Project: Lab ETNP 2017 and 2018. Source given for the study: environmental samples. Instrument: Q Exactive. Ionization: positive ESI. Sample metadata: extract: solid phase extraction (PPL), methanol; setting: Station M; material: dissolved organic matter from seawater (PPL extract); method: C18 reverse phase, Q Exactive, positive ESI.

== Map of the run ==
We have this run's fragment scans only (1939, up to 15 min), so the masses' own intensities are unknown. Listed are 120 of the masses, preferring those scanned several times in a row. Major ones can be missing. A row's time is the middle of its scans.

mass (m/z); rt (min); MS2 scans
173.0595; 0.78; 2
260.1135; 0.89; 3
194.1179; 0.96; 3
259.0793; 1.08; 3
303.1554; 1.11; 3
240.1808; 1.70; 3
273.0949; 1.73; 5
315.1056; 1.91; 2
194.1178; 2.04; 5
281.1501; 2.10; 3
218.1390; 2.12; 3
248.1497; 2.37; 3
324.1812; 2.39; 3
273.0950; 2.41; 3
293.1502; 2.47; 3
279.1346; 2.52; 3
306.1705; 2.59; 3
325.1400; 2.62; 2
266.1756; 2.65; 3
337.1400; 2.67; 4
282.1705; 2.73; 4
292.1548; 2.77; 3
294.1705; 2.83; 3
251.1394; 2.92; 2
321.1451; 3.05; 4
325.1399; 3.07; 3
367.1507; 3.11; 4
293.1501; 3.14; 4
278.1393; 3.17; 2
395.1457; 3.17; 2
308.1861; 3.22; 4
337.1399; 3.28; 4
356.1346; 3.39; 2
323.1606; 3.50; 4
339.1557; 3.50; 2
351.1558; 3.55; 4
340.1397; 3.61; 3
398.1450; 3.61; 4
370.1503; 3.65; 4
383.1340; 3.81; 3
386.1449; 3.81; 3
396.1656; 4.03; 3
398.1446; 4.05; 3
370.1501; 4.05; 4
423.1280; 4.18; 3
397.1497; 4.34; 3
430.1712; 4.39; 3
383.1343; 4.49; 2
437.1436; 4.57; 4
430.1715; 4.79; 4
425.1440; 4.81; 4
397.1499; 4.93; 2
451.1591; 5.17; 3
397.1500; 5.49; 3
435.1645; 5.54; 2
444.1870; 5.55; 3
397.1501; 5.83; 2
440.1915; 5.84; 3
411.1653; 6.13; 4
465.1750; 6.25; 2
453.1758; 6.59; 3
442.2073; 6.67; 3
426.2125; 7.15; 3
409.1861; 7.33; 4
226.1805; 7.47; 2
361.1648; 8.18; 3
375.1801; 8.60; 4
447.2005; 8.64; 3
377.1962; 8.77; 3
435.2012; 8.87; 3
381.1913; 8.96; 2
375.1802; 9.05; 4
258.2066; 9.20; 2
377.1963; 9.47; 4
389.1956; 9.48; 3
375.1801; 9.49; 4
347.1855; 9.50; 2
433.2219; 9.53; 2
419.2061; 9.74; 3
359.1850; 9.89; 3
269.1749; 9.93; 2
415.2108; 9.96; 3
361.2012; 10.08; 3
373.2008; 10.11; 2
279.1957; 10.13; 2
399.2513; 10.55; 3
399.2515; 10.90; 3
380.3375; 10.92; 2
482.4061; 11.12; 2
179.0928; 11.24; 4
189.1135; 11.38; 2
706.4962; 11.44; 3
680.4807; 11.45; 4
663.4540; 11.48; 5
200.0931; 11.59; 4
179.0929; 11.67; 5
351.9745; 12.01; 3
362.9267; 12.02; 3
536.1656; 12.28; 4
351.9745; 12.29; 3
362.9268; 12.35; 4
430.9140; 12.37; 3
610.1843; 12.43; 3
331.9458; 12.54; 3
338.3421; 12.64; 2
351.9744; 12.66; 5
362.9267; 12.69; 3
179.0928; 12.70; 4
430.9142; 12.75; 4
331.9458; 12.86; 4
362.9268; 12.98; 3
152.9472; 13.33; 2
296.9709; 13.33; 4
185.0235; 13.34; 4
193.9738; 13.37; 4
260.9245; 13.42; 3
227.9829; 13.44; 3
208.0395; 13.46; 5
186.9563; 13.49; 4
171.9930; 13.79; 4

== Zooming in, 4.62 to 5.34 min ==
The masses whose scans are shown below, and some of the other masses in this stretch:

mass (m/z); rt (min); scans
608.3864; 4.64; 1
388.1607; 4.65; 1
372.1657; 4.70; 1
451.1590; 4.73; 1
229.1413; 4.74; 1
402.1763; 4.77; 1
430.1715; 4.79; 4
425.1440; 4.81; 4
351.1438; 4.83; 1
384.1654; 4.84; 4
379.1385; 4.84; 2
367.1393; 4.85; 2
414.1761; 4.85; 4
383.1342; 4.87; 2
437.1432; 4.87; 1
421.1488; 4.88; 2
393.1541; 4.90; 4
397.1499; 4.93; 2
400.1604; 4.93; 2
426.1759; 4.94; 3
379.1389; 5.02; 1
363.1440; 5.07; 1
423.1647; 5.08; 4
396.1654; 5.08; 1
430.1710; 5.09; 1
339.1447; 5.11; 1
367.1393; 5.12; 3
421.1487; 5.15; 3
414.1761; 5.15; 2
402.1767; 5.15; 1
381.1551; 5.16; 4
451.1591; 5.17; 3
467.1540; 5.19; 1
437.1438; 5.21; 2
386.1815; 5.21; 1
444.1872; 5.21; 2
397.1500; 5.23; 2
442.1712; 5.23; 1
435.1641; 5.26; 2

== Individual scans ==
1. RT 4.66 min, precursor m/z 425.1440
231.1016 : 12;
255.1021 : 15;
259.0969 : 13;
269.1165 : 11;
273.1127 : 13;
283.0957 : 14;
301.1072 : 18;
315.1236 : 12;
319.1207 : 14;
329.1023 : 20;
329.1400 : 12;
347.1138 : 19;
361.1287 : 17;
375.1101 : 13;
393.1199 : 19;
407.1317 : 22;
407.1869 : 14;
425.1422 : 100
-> Likely formula C20H24O10 ([M+H]+, ion C20H25O10+). (p = 0.86).
Annotated peaks:
- 231.1016: C14H15O3+
- 255.1021: C16H15O3+
- 259.0969: C15H15O4+
- 273.1127: C16H17O4+
- 301.1072: C17H17O5+
- 315.1236: C18H19O5+
- 329.1023: C18H17O6+
- 329.1400: C19H21O5+ (loss of CH4O5)
- 347.1138: C18H19O7+ (loss of C2H6O3)
- 361.1287: C19H21O7+ (loss of CH2O2 + H2O)
- 393.1199: C19H21O9+ (loss of CH4O)
- 425.1422: precursor

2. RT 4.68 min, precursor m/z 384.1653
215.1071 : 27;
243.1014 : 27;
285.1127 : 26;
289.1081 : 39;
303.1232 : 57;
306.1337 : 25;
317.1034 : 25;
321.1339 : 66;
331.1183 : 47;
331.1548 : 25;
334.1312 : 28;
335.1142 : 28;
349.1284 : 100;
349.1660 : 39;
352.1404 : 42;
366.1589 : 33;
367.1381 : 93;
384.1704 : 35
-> The ion is C18H26NO8+. (p = 1.00).
Annotated peaks:
- 215.1071: C14H15O2+
- 243.1014: C15H15O3+
- 285.1127: C17H17O4+
- 289.1081: C16H17O5+
- 303.1232: C17H19O5+
- 306.1337: C16H20NO5+ (loss of C2H6O3)
- 317.1034: C17H17O6+
- 321.1339: C17H21O6+ (loss of CH5NO2)
- 331.1183: C18H19O6+ (loss of 2 H2O + NH3)
- 335.1142: C17H19O7+
- 349.1284: C18H21O7+ (loss of H2O + NH3)
- 352.1404: C17H22NO7+ (loss of CH4O)
- 367.1381: C18H23O8+ (loss of NH3)

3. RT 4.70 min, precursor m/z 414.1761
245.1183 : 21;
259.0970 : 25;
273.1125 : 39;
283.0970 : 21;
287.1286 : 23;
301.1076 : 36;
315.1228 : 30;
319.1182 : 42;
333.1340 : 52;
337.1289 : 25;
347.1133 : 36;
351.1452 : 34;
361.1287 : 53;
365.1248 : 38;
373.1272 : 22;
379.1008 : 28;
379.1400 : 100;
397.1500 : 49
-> Likely formula C19H24O9 ([M+NH4]+, ion C19H28NO9+). (p = 0.95).
Annotated peaks:
- 245.1183: C15H17O3+
- 273.1125: C16H17O4+
- 283.0970: C17H15O4+
- 287.1286: C17H19O4+
- 301.1076: C17H17O5+
- 315.1228: C18H19O5+
- 319.1182: C17H19O6+
- 333.1340: C18H21O6+
- 337.1289: C17H21O7+ (loss of C2H7NO2)
- 347.1133: C18H19O7+
- 351.1452: C18H23O7+ (loss of CH5NO2)
- 361.1287: C19H21O7+ (loss of 2 H2O + NH3)
- 365.1248: C18H21O8+
- 379.1400: C19H23O8+ (loss of H2O + NH3)
- 397.1500: C19H25O9+ (loss of NH3)

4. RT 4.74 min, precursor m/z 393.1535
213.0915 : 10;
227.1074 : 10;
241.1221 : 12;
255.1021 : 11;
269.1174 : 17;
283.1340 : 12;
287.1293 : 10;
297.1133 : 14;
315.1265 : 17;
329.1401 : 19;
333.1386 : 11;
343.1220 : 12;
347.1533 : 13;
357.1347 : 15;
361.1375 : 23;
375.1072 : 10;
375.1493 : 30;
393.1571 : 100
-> Likely formula C20H24O8 ([M+H]+, ion C20H25O8+). (p = 0.87).
Annotated peaks:
- 213.0915: C14H13O2+
- 227.1074: C15H15O2+
- 241.1221: C16H17O2+
- 255.1021: C16H15O3+
- 269.1174: C17H17O3+
- 283.1340: C18H19O3+
- 297.1133: C18H17O4+
- 357.1347: C20H21O6+ (loss of 2 H2O)
- 393.1571: precursor

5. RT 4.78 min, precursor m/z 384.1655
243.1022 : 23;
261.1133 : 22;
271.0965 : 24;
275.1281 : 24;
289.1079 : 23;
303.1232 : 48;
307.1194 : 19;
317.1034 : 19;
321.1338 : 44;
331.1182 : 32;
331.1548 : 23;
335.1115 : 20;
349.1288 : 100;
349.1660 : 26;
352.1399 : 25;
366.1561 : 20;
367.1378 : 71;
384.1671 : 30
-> The ion is C18H26NO8+. (p = 1.00).
Annotated peaks:
- 243.1022: C15H15O3+
- 261.1133: C15H17O4+
- 271.0965: C16H15O4+
- 275.1281: C16H19O4+
- 289.1079: C16H17O5+
- 303.1232: C17H19O5+
- 317.1034: C17H17O6+
- 321.1338: C17H21O6+ (loss of CH5NO2)
- 331.1182: C18H19O6+ (loss of 2 H2O + NH3)
- 349.1288: C18H21O7+ (loss of H2O + NH3)
- 352.1399: C17H22NO7+ (loss of CH4O)
- 366.1561: C18H24NO7+ (loss of H2O)
- 384.1671: precursor

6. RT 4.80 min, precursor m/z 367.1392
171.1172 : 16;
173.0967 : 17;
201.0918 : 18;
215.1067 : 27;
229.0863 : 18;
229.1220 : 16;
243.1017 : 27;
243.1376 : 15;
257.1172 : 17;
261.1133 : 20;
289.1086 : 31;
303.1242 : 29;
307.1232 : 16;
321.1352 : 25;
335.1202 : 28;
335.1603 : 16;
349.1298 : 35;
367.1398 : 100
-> Likely formula C18H22O8 ([M+H]+, ion C18H23O8+). (p = 0.96).
Annotated peaks:
- 171.1172: C13H15+
- 173.0967: C12H13O+
- 201.0918: C13H13O2+
- 215.1067: C14H15O2+
- 229.0863: C14H13O3+
- 229.1220: C15H17O2+
- 243.1017: C15H15O3+
- 243.1376: C16H19O2+
- 257.1172: C16H17O3+
- 261.1133: C15H17O4+
- 303.1242: C17H19O5+ (loss of CH2O2 + H2O)
- 349.1298: C18H21O7+ (loss of H2O)
- 367.1398: precursor

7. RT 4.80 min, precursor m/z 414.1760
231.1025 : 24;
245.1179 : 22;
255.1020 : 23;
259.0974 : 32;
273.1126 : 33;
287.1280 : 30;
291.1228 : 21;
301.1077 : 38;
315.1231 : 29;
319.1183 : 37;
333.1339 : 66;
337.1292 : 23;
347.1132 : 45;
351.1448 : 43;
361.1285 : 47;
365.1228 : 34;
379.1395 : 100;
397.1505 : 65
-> Likely formula C19H24O9 ([M+NH4]+, ion C19H28NO9+). (p = 0.96).
Annotated peaks:
- 231.1025: C14H15O3+
- 245.1179: C15H17O3+
- 255.1020: C16H15O3+
- 273.1126: C16H17O4+
- 287.1280: C17H19O4+
- 291.1228: C16H19O5+
- 301.1077: C17H17O5+
- 315.1231: C18H19O5+
- 319.1183: C17H19O6+
- 333.1339: C18H21O6+
- 337.1292: C17H21O7+ (loss of C2H7NO2)
- 347.1132: C18H19O7+
- 351.1448: C18H23O7+ (loss of CH5NO2)
- 361.1285: C19H21O7+ (loss of 2 H2O + NH3)
- 365.1228: C18H21O8+
- 379.1395: C19H23O8+ (loss of H2O + NH3)
- 397.1505: C19H25O9+ (loss of NH3)

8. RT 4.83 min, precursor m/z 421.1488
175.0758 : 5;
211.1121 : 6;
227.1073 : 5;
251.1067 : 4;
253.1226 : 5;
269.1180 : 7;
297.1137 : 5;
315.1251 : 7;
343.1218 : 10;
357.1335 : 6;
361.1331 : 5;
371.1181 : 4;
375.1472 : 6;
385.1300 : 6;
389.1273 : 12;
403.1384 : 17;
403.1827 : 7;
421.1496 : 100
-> The ion is C21H25O9+. (p = 0.97).
Annotated peaks:
- 175.0758: C11H11O2+
- 211.1121: C15H15O+
- 227.1073: C15H15O2+
- 251.1067: C17H15O2+
- 253.1226: C17H17O2+
- 269.1180: C17H17O3+
- 357.1335: C20H21O6+ (loss of CH2O2 + H2O)
- 385.1300: C21H21O7+ (loss of 2 H2O)
- 403.1384: C21H23O8+ (loss of H2O)
- 421.1496: precursor

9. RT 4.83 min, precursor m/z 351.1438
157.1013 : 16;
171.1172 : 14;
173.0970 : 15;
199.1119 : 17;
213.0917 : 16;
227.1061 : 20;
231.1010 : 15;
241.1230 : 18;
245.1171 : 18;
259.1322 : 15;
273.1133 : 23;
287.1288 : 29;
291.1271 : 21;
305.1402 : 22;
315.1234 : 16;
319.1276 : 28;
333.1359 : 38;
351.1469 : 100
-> Losses from the precursor: 2 H2O to 315.1234, CH2O2 + H2O to 287.1288. Low-mass fragments fit 171.1172 C13H15+, 157.1013 C12H13+. Formula: undetermined. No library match.

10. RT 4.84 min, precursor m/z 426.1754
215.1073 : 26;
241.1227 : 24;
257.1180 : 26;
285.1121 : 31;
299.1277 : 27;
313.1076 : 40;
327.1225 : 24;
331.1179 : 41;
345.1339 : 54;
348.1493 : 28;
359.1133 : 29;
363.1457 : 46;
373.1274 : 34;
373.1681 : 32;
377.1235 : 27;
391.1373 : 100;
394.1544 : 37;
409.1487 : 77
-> The ion is C20H28NO9+. (p = 1.00).
Annotated peaks:
- 215.1073: C14H15O2+
- 241.1227: C16H17O2+
- 257.1180: C16H17O3+
- 285.1121: C17H17O4+
- 299.1277: C18H19O4+
- 313.1076: C18H17O5+
- 327.1225: C19H19O5+
- 331.1179: C18H19O6+
- 345.1339: C19H21O6+
- 359.1133: C19H19O7+
- 373.1274: C20H21O7+ (loss of 2 H2O + NH3)
- 377.1235: C19H21O8+
- 409.1487: C20H25O9+ (loss of NH3)

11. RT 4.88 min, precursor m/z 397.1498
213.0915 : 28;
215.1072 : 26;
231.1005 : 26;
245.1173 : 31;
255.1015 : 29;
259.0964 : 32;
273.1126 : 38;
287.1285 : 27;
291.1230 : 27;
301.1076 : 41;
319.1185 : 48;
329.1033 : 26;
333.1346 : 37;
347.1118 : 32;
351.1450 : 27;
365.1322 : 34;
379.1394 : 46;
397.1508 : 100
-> The ion is C19H25O9+. (p = 1.00).
Annotated peaks:
- 213.0915: C14H13O2+
- 215.1072: C14H15O2+
- 245.1173: C15H17O3+
- 255.1015: C16H15O3+
- 259.0964: C15H15O4+
- 273.1126: C16H17O4+
- 287.1285: C17H19O4+
- 291.1230: C16H19O5+
- 301.1076: C17H17O5+
- 319.1185: C17H19O6+ (loss of C2H6O3)
- 329.1033: C18H17O6+
- 333.1346: C18H21O6+ (loss of CH2O2 + H2O)
- 347.1118: C18H19O7+
- 351.1450: C18H23O7+ (loss of CH2O2)
- 379.1394: C19H23O8+ (loss of H2O)
- 397.1508: precursor

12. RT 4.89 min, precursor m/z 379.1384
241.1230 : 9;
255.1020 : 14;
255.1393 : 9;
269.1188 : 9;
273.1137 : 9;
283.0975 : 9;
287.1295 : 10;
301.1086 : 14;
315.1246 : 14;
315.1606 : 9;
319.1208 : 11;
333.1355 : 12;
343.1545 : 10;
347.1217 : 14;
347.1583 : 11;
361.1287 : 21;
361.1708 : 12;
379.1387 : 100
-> Likely formula C19H22O8 ([M+H]+, ion C19H23O8+). (p = 0.86).
Annotated peaks:
- 241.1230: C16H17O2+
- 255.1020: C16H15O3+
- 255.1393: C17H19O2+
- 283.0975: C17H15O4+
- 361.1287: C19H21O7+ (loss of H2O)
- 379.1387: precursor

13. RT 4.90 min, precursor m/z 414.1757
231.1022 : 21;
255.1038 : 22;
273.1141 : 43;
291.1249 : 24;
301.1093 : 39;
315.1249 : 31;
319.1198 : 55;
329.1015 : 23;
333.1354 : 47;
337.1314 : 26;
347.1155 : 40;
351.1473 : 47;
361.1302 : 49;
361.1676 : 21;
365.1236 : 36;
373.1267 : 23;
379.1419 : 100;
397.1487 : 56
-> Ion formula probably C19H28NO9+.

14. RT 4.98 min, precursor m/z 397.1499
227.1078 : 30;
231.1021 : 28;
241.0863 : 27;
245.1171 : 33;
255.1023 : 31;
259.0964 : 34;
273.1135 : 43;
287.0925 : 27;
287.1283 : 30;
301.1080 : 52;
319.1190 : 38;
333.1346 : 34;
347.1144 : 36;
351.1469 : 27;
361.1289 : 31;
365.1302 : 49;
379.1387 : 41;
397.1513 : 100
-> Likely formula C19H24O9 ([M+H]+, ion C19H25O9+). (p = 0.97).
Annotated peaks:
- 227.1078: C15H15O2+
- 231.1021: C14H15O3+
- 245.1171: C15H17O3+
- 255.1023: C16H15O3+
- 259.0964: C15H15O4+
- 273.1135: C16H17O4+
- 287.0925: C16H15O5+
- 287.1283: C17H19O4+
- 301.1080: C17H17O5+
- 319.1190: C17H19O6+ (loss of C2H6O3)
- 333.1346: C18H21O6+ (loss of CH2O2 + H2O)
- 361.1289: C19H21O7+ (loss of 2 H2O)
- 379.1387: C19H23O8+ (loss of H2O)
- 397.1513: precursor

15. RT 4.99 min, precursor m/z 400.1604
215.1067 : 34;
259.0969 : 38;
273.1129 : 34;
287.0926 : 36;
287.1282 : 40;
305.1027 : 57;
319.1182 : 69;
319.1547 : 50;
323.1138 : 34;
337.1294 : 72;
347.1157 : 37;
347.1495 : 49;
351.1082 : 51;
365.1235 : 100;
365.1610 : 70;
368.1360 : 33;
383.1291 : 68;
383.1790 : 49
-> The ion is C18H26NO9+. (p = 1.00).
Annotated peaks:
- 215.1067: C14H15O2+
- 259.0969: C15H15O4+
- 273.1129: C16H17O4+
- 287.0926: C16H15O5+
- 287.1282: C17H19O4+
- 305.1027: C16H17O6+
- 319.1182: C17H19O6+
- 323.1138: C16H19O7+ (loss of C2H7NO2)
- 337.1294: C17H21O7+ (loss of CH5NO2)
- 351.1082: C17H19O8+
- 365.1235: C18H21O8+ (loss of H2O + NH3)

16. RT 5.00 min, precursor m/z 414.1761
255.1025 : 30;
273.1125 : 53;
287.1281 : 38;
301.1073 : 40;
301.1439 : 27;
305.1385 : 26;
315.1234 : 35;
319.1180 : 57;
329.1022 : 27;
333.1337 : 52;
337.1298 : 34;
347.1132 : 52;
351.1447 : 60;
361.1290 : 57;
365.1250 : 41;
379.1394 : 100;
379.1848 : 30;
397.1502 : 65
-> Likely formula C19H24O9 ([M+NH4]+, ion C19H28NO9+). (p = 0.95).
Annotated peaks:
- 255.1025: C16H15O3+
- 273.1125: C16H17O4+
- 287.1281: C17H19O4+
- 301.1073: C17H17O5+
- 301.1439: C18H21O4+
- 305.1385: C17H21O5+
- 315.1234: C18H19O5+
- 319.1180: C17H19O6+
- 329.1022: C18H17O6+
- 333.1337: C18H21O6+
- 337.1298: C17H21O7+ (loss of C2H7NO2)
- 347.1132: C18H19O7+
- 351.1447: C18H23O7+ (loss of CH5NO2)
- 361.1290: C19H21O7+ (loss of 2 H2O + NH3)
- 379.1394: C19H23O8+ (loss of H2O + NH3)
- 397.1502: C19H25O9+ (loss of NH3)

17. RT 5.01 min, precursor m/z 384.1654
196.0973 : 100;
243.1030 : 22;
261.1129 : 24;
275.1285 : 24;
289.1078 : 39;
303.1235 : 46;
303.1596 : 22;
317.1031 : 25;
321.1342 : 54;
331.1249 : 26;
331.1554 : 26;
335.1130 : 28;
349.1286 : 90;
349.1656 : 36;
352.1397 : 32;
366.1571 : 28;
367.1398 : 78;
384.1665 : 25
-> The ion is C18H26NO8+. (p = 1.00).
Annotated peaks:
- 196.0973: C10H14NO3+
- 261.1129: C15H17O4+
- 275.1285: C16H19O4+
- 289.1078: C16H17O5+
- 303.1235: C17H19O5+
- 317.1031: C17H17O6+
- 321.1342: C17H21O6+ (loss of CH5NO2)
- 335.1130: C17H19O7+
- 349.1286: C18H21O7+ (loss of H2O + NH3)
- 352.1397: C17H22NO7+ (loss of CH4O)
- 367.1398: C18H23O8+ (loss of NH3)
- 384.1665: precursor

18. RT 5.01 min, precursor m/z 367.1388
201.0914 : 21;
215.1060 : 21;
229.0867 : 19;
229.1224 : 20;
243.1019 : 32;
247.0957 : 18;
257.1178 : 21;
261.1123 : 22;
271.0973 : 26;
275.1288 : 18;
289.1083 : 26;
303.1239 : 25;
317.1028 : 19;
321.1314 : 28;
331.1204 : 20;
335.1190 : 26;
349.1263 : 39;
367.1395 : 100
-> Likely formula C18H22O8 ([M+H]+, ion C18H23O8+). (p = 0.94).
Annotated peaks:
- 201.0914: C13H13O2+
- 215.1060: C14H15O2+
- 229.0867: C14H13O3+
- 229.1224: C15H17O2+
- 243.1019: C15H15O3+
- 257.1178: C16H17O3+
- 261.1123: C15H17O4+
- 271.0973: C16H15O4+
- 275.1288: C16H19O4+ (loss of C2H4O4)
- 289.1083: C16H17O5+ (loss of C2H6O3)
- 303.1239: C17H19O5+ (loss of CH2O2 + H2O)
- 317.1028: C17H17O6+
- 367.1395: precursor

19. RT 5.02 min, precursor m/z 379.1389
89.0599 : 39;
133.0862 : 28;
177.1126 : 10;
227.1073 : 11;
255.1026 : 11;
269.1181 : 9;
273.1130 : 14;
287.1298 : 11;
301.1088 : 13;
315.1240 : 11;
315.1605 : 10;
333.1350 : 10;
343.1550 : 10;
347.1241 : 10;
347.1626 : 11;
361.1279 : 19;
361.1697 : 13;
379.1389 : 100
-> The ion is C19H23O8+. (p = 1.00).
Annotated peaks:
- 89.0599: C4H9O2+
- 133.0862: C6H13O3+
- 177.1126: C8H17O4+
- 227.1073: C15H15O2+
- 255.1026: C16H15O3+
- 269.1181: C17H17O3+
- 273.1130: C16H17O4+
- 315.1240: C18H19O5+ (loss of CH2O2 + H2O)
- 361.1279: C19H21O7+ (loss of H2O)
- 379.1389: precursor

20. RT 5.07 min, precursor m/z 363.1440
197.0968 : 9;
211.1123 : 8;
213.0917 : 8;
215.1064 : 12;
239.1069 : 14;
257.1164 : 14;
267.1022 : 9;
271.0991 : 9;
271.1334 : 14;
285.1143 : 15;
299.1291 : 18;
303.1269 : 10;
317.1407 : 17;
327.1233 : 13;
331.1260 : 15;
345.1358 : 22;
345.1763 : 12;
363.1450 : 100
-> Likely formula C19H22O7 ([M+H]+, ion C19H23O7+). (p = 0.92).
Candidates for C19H22O7 [M+H]+, with the chance of each:
- Nagilactone C, CC(C)c1oc(=O)cc2c1C(O)C1OC(=O)C3(C)C(O)C4OC4C2(C)C13: 0.12
- something else: 0.88
Annotated peaks:
- 197.0968: C14H13O+
- 211.1123: C15H15O+
- 213.0917: C14H13O2+
- 215.1064: C14H15O2+
- 239.1069: C16H15O2+
- 267.1022: C17H15O3+
- 271.1334: C17H19O3+ (loss of C2H4O4)
- 299.1291: C18H19O4+ (loss of CH2O2 + H2O)
- 327.1233: C19H19O5+ (loss of 2 H2O)
- 363.1450: precursor

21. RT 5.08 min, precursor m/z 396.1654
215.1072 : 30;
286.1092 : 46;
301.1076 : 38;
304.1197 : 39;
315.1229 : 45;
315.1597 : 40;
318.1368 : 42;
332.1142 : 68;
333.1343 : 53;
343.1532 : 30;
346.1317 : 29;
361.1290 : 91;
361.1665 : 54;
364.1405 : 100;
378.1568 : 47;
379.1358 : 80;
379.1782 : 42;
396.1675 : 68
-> Ion formula probably C19H26NO8+.

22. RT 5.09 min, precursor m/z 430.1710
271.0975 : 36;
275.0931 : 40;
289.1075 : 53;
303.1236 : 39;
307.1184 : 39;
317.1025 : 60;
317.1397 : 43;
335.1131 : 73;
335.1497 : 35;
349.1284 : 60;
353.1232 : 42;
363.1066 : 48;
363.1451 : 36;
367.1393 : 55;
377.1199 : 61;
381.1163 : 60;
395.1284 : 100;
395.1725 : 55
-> Likely formula C19H24O10 ([M+NH4]+, ion C19H28NO10+). (p = 0.97).
Annotated peaks:
- 271.0975: C16H15O4+
- 289.1075: C16H17O5+
- 303.1236: C17H19O5+
- 307.1184: C16H19O6+
- 317.1025: C17H17O6+
- 317.1397: C18H21O5+
- 335.1131: C17H19O7+
- 335.1497: C18H23O6+ (loss of CH5NO4)
- 349.1284: C18H21O7+
- 353.1232: C17H21O8+ (loss of C2H7NO2)
- 367.1393: C18H23O8+ (loss of CH5NO2)

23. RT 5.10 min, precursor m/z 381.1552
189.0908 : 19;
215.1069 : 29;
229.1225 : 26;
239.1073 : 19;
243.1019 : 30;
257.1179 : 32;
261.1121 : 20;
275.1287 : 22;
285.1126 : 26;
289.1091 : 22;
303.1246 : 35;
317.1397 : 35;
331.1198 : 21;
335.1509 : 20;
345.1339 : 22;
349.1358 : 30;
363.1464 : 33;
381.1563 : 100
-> Likely formula C19H24O8 ([M+H]+, ion C19H25O8+). (p = 0.91).
Annotated peaks:
- 189.0908: C12H13O2+
- 215.1069: C14H15O2+
- 229.1225: C15H17O2+
- 239.1073: C16H15O2+
- 243.1019: C15H15O3+
- 257.1179: C16H17O3+
- 261.1121: C15H17O4+
- 275.1287: C16H19O4+
- 285.1126: C17H17O4+
- 317.1397: C18H21O5+ (loss of CH2O2 + H2O)
- 345.1339: C19H21O6+ (loss of 2 H2O)
- 381.1563: precursor

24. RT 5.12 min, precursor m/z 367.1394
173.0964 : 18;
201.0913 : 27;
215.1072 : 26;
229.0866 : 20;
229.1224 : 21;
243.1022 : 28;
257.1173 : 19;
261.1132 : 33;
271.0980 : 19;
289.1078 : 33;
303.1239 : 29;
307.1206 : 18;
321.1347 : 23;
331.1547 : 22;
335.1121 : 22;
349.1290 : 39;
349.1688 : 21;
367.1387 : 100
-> The ion is C18H23O8+. (p = 1.00).
Annotated peaks:
- 173.0964: C12H13O+
- 201.0913: C13H13O2+
- 215.1072: C14H15O2+
- 229.0866: C14H13O3+
- 229.1224: C15H17O2+
- 243.1022: C15H15O3+
- 257.1173: C16H17O3+
- 261.1132: C15H17O4+
- 289.1078: C16H17O5+ (loss of C2H6O3)
- 303.1239: C17H19O5+ (loss of CH2O2 + H2O)
- 321.1347: C17H21O6+ (loss of CH2O2)
- 335.1121: C17H19O7+ (loss of CH4O)
- 349.1290: C18H21O7+ (loss of H2O)
- 367.1387: precursor

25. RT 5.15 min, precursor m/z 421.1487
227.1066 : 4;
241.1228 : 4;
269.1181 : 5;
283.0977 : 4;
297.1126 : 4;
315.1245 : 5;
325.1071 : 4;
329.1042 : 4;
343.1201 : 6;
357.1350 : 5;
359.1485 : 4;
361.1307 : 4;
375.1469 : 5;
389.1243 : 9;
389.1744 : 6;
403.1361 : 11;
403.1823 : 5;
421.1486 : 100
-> Ion formula probably C21H25O9+. This scan alone may not settle the call. (p = 0.81).
Annotated peaks:
- 227.1066: C15H15O2+
- 241.1228: C16H17O2+
- 269.1181: C17H17O3+
- 283.0977: C17H15O4+
- 297.1126: C18H17O4+
- 325.1071: C19H17O5+
- 357.1350: C20H21O6+ (loss of CH2O2 + H2O)
- 359.1485: C20H23O6+ (loss of CH2O3)
- 389.1243: C20H21O8+ (loss of CH4O)
- 421.1486: precursor

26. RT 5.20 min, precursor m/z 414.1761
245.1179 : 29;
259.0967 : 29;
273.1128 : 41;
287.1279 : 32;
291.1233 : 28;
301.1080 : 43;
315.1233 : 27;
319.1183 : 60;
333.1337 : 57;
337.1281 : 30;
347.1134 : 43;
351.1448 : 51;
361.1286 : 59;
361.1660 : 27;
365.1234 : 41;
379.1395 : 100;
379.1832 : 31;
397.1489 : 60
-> Likely formula C19H24O9 ([M+NH4]+, ion C19H28NO9+). (p = 0.99).
Annotated peaks:
- 245.1179: C15H17O3+
- 273.1128: C16H17O4+
- 287.1279: C17H19O4+
- 291.1233: C16H19O5+
- 301.1080: C17H17O5+
- 315.1233: C18H19O5+
- 319.1183: C17H19O6+
- 333.1337: C18H21O6+
- 337.1281: C17H21O7+ (loss of C2H7NO2)
- 347.1134: C18H19O7+
- 351.1448: C18H23O7+ (loss of CH5NO2)
- 361.1286: C19H21O7+ (loss of 2 H2O + NH3)
- 365.1234: C18H21O8+
- 379.1395: C19H23O8+ (loss of H2O + NH3)
- 397.1489: C19H25O9+ (loss of NH3)

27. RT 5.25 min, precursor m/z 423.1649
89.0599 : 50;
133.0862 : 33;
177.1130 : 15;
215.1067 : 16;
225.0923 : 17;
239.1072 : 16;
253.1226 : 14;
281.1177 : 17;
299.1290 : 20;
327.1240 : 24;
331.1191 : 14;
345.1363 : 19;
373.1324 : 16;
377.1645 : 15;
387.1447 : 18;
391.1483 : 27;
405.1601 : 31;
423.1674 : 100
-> The ion is C21H27O9+. (p = 0.94).
Annotated peaks:
- 89.0599: C4H9O2+
- 133.0862: C6H13O3+
- 177.1130: C8H17O4+
- 215.1067: C14H15O2+
- 239.1072: C16H15O2+
- 253.1226: C17H17O2+
- 281.1177: C18H17O3+
- 299.1290: C18H19O4+
- 327.1240: C19H19O5+
- 331.1191: C18H19O6+ (loss of C3H8O3)
- 387.1447: C21H23O7+ (loss of 2 H2O)
- 423.1674: precursor

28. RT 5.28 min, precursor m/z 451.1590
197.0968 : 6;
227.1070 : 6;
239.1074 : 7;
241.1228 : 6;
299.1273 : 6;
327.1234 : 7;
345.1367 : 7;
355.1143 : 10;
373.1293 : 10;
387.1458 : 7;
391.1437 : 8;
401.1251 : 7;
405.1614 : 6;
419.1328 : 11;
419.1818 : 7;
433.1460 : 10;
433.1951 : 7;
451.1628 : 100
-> Ion formula probably C22H27O10+. This scan alone may not settle the call. (p = 0.80).
Annotated peaks:
- 197.0968: C14H13O+
- 227.1070: C15H15O2+
- 239.1074: C16H15O2+
- 241.1228: C16H17O2+
- 299.1273: C18H19O4+
- 327.1234: C19H19O5+
- 373.1293: C20H21O7+ (loss of C2H6O3)
- 419.1328: C21H23O9+ (loss of CH4O)
- 451.1628: precursor

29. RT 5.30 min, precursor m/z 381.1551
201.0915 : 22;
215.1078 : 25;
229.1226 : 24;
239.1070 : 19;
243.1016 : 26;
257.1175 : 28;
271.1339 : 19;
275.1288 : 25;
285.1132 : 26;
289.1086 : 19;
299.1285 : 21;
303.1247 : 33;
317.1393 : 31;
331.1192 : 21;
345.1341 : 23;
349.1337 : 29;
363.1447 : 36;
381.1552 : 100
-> Likely formula C19H24O8 ([M+H]+, ion C19H25O8+). (p = 0.91).
Annotated peaks:
- 201.0915: C13H13O2+
- 215.1078: C14H15O2+
- 229.1226: C15H17O2+
- 239.1070: C16H15O2+
- 243.1016: C15H15O3+
- 257.1175: C16H17O3+
- 271.1339: C17H19O3+
- 275.1288: C16H19O4+
- 285.1132: C17H17O4+
- 299.1285: C18H19O4+
- 317.1393: C18H21O5+ (loss of CH2O2 + H2O)
- 331.1192: C18H19O6+
- 345.1341: C19H21O6+ (loss of 2 H2O)
- 363.1447: C19H23O7+ (loss of H2O)
- 381.1552: precursor

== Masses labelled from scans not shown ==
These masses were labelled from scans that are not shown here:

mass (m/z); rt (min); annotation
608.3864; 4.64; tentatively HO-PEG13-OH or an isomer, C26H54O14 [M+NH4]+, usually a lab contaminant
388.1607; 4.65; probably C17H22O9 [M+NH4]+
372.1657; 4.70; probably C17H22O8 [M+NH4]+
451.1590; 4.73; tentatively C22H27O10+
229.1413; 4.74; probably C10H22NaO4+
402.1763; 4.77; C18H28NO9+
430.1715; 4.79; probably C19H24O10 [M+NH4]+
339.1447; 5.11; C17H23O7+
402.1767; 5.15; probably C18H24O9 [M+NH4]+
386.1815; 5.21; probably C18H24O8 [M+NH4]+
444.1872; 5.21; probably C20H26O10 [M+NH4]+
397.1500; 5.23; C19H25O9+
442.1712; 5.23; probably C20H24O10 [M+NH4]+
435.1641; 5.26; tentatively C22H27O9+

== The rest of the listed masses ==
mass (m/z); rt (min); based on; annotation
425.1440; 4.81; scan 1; probably C20H24O10 [M+H]+
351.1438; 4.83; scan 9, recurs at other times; no label (perhaps background, or a peak's tail)
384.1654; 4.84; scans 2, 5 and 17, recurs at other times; C18H26NO8+ (perhaps background, or a peak's tail)
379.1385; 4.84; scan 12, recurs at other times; probably C19H22O8 [M+H]+ (perhaps background, or a peak's tail)
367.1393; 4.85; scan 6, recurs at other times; probably C18H22O8 [M+H]+ (perhaps background, or a peak's tail)
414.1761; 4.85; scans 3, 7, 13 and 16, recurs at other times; probably C19H24O9 [M+NH4]+ (perhaps background, or a peak's tail)
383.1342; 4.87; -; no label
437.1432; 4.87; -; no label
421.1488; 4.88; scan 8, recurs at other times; C21H25O9+ (perhaps background, or a peak's tail)
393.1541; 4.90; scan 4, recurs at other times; probably C20H24O8 [M+H]+ (perhaps background, or a peak's tail)
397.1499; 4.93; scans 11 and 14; probably C19H24O9 [M+H]+
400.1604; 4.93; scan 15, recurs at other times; C18H26NO9+ (perhaps background, or a peak's tail)
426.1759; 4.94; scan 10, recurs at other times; C20H28NO9+ (perhaps background, or a peak's tail)
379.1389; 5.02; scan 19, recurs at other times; C19H23O8+ (perhaps background, or a peak's tail)
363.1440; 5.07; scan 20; probably C19H22O7 [M+H]+
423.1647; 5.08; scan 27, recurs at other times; C21H27O9+ (perhaps background, or a peak's tail)
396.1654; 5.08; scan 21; tentatively C19H26NO8+
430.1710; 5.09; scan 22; probably C19H24O10 [M+NH4]+
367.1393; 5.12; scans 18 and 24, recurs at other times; probably C18H22O8 [M+H]+ (perhaps background, or a peak's tail)
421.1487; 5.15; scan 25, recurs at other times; tentatively C21H25O9+ (perhaps background, or a peak's tail)
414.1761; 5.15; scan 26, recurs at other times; probably C19H24O9 [M+NH4]+ (perhaps background, or a peak's tail)
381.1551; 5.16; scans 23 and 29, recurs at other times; probably C19H24O8 [M+H]+ (perhaps background, or a peak's tail)
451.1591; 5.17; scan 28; tentatively C22H27O10+
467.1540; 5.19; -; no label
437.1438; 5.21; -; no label